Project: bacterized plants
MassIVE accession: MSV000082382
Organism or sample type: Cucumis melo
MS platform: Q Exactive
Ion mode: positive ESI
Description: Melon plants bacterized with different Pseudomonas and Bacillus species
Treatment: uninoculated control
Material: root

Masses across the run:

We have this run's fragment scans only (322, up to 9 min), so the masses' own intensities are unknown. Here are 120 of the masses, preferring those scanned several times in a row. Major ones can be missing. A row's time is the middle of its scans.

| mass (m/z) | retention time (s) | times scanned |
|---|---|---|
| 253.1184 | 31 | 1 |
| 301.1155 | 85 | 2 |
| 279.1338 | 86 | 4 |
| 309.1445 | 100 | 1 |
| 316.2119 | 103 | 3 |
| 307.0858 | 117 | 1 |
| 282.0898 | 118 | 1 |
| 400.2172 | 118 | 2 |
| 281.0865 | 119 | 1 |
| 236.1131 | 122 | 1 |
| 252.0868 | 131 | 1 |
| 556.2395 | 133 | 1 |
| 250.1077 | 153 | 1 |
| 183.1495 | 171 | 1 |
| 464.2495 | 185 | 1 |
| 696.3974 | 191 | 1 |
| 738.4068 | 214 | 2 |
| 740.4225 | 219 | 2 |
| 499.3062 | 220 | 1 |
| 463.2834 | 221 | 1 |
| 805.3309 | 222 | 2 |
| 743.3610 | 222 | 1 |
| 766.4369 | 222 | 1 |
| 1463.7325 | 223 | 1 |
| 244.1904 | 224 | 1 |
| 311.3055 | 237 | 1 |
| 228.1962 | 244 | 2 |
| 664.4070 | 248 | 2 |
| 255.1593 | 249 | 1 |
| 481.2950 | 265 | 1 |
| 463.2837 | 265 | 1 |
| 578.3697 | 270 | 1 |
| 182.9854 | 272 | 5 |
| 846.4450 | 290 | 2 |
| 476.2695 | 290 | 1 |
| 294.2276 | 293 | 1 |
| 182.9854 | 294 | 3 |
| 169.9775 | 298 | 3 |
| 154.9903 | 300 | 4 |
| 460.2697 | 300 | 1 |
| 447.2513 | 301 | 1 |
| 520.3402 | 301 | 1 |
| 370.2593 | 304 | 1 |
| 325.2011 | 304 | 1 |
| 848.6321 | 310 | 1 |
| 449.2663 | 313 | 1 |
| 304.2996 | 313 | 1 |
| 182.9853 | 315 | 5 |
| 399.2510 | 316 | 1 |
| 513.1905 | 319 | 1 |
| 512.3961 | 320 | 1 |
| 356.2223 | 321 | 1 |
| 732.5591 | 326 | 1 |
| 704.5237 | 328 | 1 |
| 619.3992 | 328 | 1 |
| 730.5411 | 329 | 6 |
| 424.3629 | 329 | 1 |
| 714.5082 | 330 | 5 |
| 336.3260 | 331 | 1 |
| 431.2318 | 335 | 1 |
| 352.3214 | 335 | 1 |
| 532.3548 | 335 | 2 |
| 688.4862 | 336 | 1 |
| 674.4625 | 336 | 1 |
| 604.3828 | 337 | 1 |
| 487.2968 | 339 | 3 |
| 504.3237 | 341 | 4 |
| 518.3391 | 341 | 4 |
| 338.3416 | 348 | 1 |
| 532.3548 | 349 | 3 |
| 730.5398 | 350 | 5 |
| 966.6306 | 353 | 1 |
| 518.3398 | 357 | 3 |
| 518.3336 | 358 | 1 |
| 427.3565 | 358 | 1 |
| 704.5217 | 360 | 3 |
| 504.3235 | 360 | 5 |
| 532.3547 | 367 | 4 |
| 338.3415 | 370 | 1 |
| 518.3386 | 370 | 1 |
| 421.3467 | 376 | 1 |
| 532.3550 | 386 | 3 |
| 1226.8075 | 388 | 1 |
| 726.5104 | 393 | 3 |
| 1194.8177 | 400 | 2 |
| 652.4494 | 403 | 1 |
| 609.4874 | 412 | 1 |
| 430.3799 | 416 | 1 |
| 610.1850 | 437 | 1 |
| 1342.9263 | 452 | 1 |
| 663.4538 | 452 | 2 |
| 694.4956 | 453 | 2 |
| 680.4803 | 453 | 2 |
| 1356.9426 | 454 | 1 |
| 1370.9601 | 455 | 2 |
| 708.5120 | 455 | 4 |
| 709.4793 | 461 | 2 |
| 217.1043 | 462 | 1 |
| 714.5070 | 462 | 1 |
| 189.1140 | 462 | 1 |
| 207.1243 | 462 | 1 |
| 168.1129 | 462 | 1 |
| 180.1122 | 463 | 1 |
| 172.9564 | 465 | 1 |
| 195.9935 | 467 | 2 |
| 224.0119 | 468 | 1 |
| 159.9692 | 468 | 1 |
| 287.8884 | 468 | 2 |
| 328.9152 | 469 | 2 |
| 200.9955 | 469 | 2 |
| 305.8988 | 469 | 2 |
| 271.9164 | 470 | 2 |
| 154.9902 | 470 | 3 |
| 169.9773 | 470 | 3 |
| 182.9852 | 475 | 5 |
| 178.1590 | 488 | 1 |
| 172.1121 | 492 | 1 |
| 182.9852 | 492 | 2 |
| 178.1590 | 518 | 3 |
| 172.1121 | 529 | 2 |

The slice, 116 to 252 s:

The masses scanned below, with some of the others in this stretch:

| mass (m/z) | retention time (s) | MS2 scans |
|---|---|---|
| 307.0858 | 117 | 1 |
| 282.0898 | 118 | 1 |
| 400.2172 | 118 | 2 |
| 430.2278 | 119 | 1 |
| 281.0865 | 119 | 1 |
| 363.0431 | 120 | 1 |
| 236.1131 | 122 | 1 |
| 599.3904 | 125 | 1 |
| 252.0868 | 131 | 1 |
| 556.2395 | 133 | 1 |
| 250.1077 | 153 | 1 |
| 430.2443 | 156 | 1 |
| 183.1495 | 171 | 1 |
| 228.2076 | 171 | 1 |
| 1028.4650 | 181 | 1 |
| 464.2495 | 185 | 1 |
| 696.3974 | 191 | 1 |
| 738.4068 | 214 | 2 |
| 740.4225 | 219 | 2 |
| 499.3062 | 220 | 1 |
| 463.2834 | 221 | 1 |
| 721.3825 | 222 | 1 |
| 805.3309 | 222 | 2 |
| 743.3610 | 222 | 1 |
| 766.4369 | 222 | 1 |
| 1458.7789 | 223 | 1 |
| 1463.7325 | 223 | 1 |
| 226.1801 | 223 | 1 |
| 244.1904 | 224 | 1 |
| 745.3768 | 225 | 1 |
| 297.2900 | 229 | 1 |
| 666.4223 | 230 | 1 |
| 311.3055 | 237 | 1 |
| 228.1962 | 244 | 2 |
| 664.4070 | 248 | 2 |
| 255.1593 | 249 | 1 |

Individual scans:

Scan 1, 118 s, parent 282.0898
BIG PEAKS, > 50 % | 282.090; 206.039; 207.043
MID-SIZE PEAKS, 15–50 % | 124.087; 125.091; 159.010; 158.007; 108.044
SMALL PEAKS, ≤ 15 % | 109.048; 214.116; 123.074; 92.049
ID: Small ions: 124.087 C6H10N3+, 108.044 C6H6NO+.

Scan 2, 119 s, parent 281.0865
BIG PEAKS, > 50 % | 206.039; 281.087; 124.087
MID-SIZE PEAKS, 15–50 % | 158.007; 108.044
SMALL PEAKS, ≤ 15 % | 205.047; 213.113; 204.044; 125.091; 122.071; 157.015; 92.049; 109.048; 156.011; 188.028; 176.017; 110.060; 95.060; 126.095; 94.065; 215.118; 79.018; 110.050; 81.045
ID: Small ions: 124.087 C6H10N3+, 122.071 C6H8N3+, 108.044 C6H6NO+.

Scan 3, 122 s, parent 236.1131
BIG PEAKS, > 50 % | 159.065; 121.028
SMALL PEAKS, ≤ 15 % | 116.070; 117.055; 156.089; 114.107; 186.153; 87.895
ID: Likely triacetin, CC(=O)OCC(COC(C)=O)OC(C)=O (C9H14O6, [M+NH4]+). Confidence 0.85.
Chance of each structure for C9H14O6 [M+NH4]+:
0.85 triacetin, CC(=O)OCC(COC(C)=O)OC(C)=O
0.03 1,1-diacetyloxypropan-2-yl acetate, CC(=O)OC(C)C(OC(C)=O)OC(C)=O
0.12 other

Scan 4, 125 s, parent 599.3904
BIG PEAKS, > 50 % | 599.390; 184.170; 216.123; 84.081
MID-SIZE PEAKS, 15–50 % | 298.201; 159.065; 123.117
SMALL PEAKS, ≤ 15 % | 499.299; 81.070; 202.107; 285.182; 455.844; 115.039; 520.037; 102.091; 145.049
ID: Best ion formula, uncertain: C31H55N2O9+. Confidence 0.67.

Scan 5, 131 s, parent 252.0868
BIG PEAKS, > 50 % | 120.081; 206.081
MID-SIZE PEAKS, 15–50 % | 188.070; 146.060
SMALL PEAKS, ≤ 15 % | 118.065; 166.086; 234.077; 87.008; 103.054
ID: Neutral losses: CH2O2 to 206.081, CH2O2 + H2O to 188.070. Likely n-carboxyacetyl-d-phenylalanine, O=C(O)CC(=O)NC(Cc1ccccc1)C(=O)O (C12H13NO5, [M+H]+). Confidence 0.75. Likely class: Carboxylic acids and derivatives.
Chance of each structure for C12H13NO5 [M+H]+:
0.75 n-carboxyacetyl-d-phenylalanine, O=C(O)CC(=O)NC(Cc1ccccc1)C(=O)O
0.25 other

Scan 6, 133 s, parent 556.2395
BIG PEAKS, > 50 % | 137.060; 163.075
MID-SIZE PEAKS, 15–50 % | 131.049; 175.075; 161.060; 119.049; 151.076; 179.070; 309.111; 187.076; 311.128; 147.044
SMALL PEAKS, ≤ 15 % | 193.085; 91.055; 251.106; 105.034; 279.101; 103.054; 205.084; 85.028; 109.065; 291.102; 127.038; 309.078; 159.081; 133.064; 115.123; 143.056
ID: Tentatively COc1cc(C(OC2OC(CO)C(O)C(O)C2O)C(CO)Oc2ccc(C=CCO)cc2OC)ccc1O or a related isomer (C26H34O12, [M+NH4]+). Confidence 0.53.

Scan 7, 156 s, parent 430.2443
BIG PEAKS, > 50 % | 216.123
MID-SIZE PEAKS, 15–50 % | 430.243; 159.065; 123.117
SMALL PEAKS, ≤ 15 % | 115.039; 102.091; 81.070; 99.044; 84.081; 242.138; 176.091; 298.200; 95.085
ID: Likely COC(=O)CCC(=O)OCCN1C(C)(C)CC(OC(=O)CCC(=O)OC)CC1(C)C (C21H35NO8, [M+H]+). Confidence 0.78. Likely class: Carboxylic acids and derivatives.
Chance of each structure for C21H35NO8 [M+H]+:
0.78 COC(=O)CCC(=O)OCCN1C(C)(C)CC(OC(=O)CCC(=O)OC)CC1(C)C
0.22 other

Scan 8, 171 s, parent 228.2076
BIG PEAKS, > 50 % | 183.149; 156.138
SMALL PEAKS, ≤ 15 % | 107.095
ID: Neutral losses: C2H7N to 183.149. Best ion formula, uncertain: C12H26N3O+. A better scan would help confirm this. Confidence 0.83.

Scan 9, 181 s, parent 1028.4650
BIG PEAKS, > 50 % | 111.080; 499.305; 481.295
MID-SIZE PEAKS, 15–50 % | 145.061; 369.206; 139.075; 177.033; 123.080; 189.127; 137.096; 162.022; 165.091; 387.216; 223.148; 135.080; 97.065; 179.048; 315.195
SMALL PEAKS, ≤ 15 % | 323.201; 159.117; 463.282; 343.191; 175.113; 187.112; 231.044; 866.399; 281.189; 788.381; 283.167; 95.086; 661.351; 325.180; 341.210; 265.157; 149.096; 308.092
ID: Ion C48H74N3O19S+, likely [M+H]+ of C48H73N3O19S; structure open. Confidence 0.73. Likely class: Steroids and steroid derivatives.

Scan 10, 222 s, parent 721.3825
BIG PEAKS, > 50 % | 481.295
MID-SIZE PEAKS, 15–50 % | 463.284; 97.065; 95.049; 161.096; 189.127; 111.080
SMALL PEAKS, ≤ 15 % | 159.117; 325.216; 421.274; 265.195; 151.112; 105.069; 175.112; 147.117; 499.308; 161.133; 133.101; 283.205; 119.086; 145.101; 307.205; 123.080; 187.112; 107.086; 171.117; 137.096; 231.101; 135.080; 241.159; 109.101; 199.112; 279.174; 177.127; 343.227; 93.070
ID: Level 2: Cucurbitacin B 2-O-beta-D-glucoside | C38H56O13 | [M+H]+ | CC(=O)OC(C)(C)C=CC(=O)C(C)(O)C1C(O)CC2(C)C3CC=C4C(CC(OC5OC(CO)C(O)C(O)C5O)C(=O)C4(C)C)C3(C)C(=O)CC12C A positional isomer or stereoisomer could give the same spectrum. Class: Lipids and lipid-like molecules > Steroids and steroid derivatives.

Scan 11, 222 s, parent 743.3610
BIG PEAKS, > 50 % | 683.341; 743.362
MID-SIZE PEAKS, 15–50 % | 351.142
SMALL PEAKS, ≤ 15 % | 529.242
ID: Neutral losses: C2H4O2 to 683.341. [M+Na]+ of C38H56O13; probably Cucurbitacin B 2-O-beta-D-glucoside, CC(=O)OC(C)(C)C=CC(=O)C(C)(O)C1C(O)CC2(C)C3CC=C4C(CC(OC5OC(CO)C(O)C(O)C5O)C(=O)C4(C)C)C3(C)C(=O)CC12C or a near isomer. Confidence 0.87. Likely class: Steroids and steroid derivatives.
Chance of each structure for C38H56O13 [M+Na]+:
0.49 Cucurbitacin B 2-O-beta-D-glucoside, CC(=O)OC(C)(C)C=CC(=O)C(C)(O)C1C(O)CC2(C)C3CC=C4C(CC(OC5OC(CO)C(O)C(O)C5O)C(=O)C4(C)C)C3(C)C(=O)CC12C
0.05 CC(=O)OC(C)(C)C=CC(=O)C(C)(O)C1C(OC2OC(CO)C(O)C(O)C2O)CC2(C)C3CC=C4C(CC(O)C(=O)C4(C)C)C3(C)C(=O)CC12C
0.05 CC(=O)OC(C)(C)C=CC(=O)C(C)(O)C1C(O)CC2(C)C3CC=C4C(CC5OC6OC(CO)C(O)C(O)C6OC5(O)C4(C)C)C3(C)C(=O)CC12C
0.41 other

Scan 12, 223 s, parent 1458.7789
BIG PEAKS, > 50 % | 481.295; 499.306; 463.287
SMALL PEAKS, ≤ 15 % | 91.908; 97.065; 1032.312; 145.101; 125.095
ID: Elutes with scan 10, and the two masses fit one molecule, C38H56O13, as [M+H]+ there and [2M+NH4]+ here. So this ion is probably C76H116NO26+.

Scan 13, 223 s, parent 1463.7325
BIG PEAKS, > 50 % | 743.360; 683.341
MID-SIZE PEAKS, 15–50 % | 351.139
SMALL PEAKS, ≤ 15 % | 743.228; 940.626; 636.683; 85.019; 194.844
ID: Elutes with scan 11, and together they fit one molecule, C38H56O13, as [M+Na]+ there and [2M+Na]+ here. So this ion is probably C76H112NaO26+.

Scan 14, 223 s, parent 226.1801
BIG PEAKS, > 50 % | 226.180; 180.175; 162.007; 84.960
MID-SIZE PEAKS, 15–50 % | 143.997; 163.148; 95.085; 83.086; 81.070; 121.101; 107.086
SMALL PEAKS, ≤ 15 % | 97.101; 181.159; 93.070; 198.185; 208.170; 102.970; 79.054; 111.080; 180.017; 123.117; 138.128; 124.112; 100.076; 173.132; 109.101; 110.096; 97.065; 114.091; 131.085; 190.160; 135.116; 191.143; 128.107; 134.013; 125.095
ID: Neutral losses: H2O to 208.170, CO to 198.185, CH3NO to 181.159, CH2O2 to 180.175. Best ion formula, uncertain: C13H24NO2+. Confidence 0.80.

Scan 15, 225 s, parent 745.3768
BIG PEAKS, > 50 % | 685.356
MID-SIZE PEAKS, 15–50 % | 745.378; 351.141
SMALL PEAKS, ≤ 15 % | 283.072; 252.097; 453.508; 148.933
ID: Neutral losses: C2H4O2 to 685.356. Tentatively Arvenin II, CC(=O)OC(C)(C)CCC(=O)C(C)(O)C1C(O)CC2(C)C3CC=C4C(CC(OC5OC(CO)C(O)C(O)C5O)C(=O)C4(C)C)C3(C)C(=O)CC12C or a related isomer (C38H58O13, [M+Na]+). Confidence 0.52. Likely class: Steroids and steroid derivatives.

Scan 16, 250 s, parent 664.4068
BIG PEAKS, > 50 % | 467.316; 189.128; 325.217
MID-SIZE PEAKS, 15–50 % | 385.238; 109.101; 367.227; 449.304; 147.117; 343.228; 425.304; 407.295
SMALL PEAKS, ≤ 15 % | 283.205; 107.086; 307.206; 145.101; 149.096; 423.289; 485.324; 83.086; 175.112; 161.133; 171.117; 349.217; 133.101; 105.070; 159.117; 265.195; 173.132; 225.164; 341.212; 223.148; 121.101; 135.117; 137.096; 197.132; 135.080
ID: Ion C36H58NO10+, likely [M+NH4]+ of C36H54O10; structure open. Confidence 0.90. Likely class: Steroids and steroid derivatives.
Chance of each structure for C36H54O10 [M+NH4]+:
0.12 CC(C)=CC1CC(C)(O)C2C(CC3(C)C4CC=C5C(CC(OC6OC(CO)C(O)C(O)C6O)C(=O)C5(C)C)C4(C)C(=O)CC23C)O1 (in silico)
0.88 other

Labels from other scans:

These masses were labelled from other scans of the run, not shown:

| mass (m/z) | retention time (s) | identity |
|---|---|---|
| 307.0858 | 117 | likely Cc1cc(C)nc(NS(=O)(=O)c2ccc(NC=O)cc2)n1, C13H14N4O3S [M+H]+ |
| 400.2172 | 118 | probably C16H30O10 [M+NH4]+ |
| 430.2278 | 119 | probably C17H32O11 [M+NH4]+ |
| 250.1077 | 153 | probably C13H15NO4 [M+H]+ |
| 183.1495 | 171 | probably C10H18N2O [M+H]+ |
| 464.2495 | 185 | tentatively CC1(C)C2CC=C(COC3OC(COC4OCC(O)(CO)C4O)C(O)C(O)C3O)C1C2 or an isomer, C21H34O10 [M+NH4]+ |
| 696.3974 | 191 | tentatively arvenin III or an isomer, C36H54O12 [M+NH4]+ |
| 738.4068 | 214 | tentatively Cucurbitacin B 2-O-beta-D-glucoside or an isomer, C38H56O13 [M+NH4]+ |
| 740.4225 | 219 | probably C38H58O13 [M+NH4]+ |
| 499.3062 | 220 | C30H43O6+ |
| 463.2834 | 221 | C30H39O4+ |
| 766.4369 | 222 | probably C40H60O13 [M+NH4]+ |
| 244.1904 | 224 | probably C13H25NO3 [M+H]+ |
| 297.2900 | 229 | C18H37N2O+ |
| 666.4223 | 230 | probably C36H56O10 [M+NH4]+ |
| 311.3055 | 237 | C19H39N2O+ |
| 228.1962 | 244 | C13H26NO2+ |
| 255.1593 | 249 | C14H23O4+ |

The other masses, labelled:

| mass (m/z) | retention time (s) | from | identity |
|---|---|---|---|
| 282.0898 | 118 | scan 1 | unassigned |
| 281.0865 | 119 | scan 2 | unassigned |
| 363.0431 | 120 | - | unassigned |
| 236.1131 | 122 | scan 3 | likely triacetin, C9H14O6 [M+NH4]+ |
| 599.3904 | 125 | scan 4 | tentatively C31H55N2O9+ |
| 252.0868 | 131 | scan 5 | likely n-carboxyacetyl-d-phenylalanine, C12H13NO5 [M+H]+ |
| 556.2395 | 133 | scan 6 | tentatively COc1cc(C(OC2OC(CO)C(O)C(O)C2O)C(CO)Oc2ccc(C=CCO)cc2OC)ccc1O or an isomer, C26H34O12 [M+NH4]+ |
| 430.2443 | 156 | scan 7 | likely COC(=O)CCC(=O)OCCN1C(C)(C)CC(OC(=O)CCC(=O)OC)CC1(C)C, C21H35NO8 [M+H]+, usually a lab contaminant |
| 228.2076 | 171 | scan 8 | tentatively C12H26N3O+ |
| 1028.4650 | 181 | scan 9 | probably C48H73N3O19S [M+H]+ |
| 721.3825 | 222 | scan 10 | putatively Cucurbitacin B 2-O-beta-D-glucoside or an isomer, C38H56O13 [M+H]+ |
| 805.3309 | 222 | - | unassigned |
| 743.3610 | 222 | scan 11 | likely Cucurbitacin B 2-O-beta-D-glucoside or an isomer, C38H56O13 [M+Na]+ |
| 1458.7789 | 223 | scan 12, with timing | probably [2M+NH4]+ of the molecule that gives 721.3825 (putatively Cucurbitacin B 2-O-beta-D-glucoside or an isomer) |
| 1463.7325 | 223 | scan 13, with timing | probably [2M+Na]+ of the molecule that gives 743.3610 (likely Cucurbitacin B 2-O-beta-D-glucoside or an isomer) |
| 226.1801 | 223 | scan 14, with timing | probably [M+H-H2O]+ of the molecule that gives 244.1904 (C13H25NO3) |
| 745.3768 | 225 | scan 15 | tentatively Arvenin II or an isomer, C38H58O13 [M+Na]+ |
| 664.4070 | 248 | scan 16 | probably C36H54O10 [M+NH4]+ |

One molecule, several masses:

- At 222 s, 2 masses probably come from one molecule, putatively Cucurbitacin B 2-O-beta-D-glucoside or an isomer (C38H56O13): 721.3825 [M+H]+ and 1458.7789 [2M+NH4]+.
- At 222 s, 2 masses probably come from one molecule, likely Cucurbitacin B 2-O-beta-D-glucoside or an isomer (C38H56O13): 743.3610 [M+Na]+ and 1463.7325 [2M+Na]+.
- At 224 s, 2 masses probably come from one molecule, C13H25NO3: 244.1904 [M+H]+ and 226.1801 [M+H-H2O]+.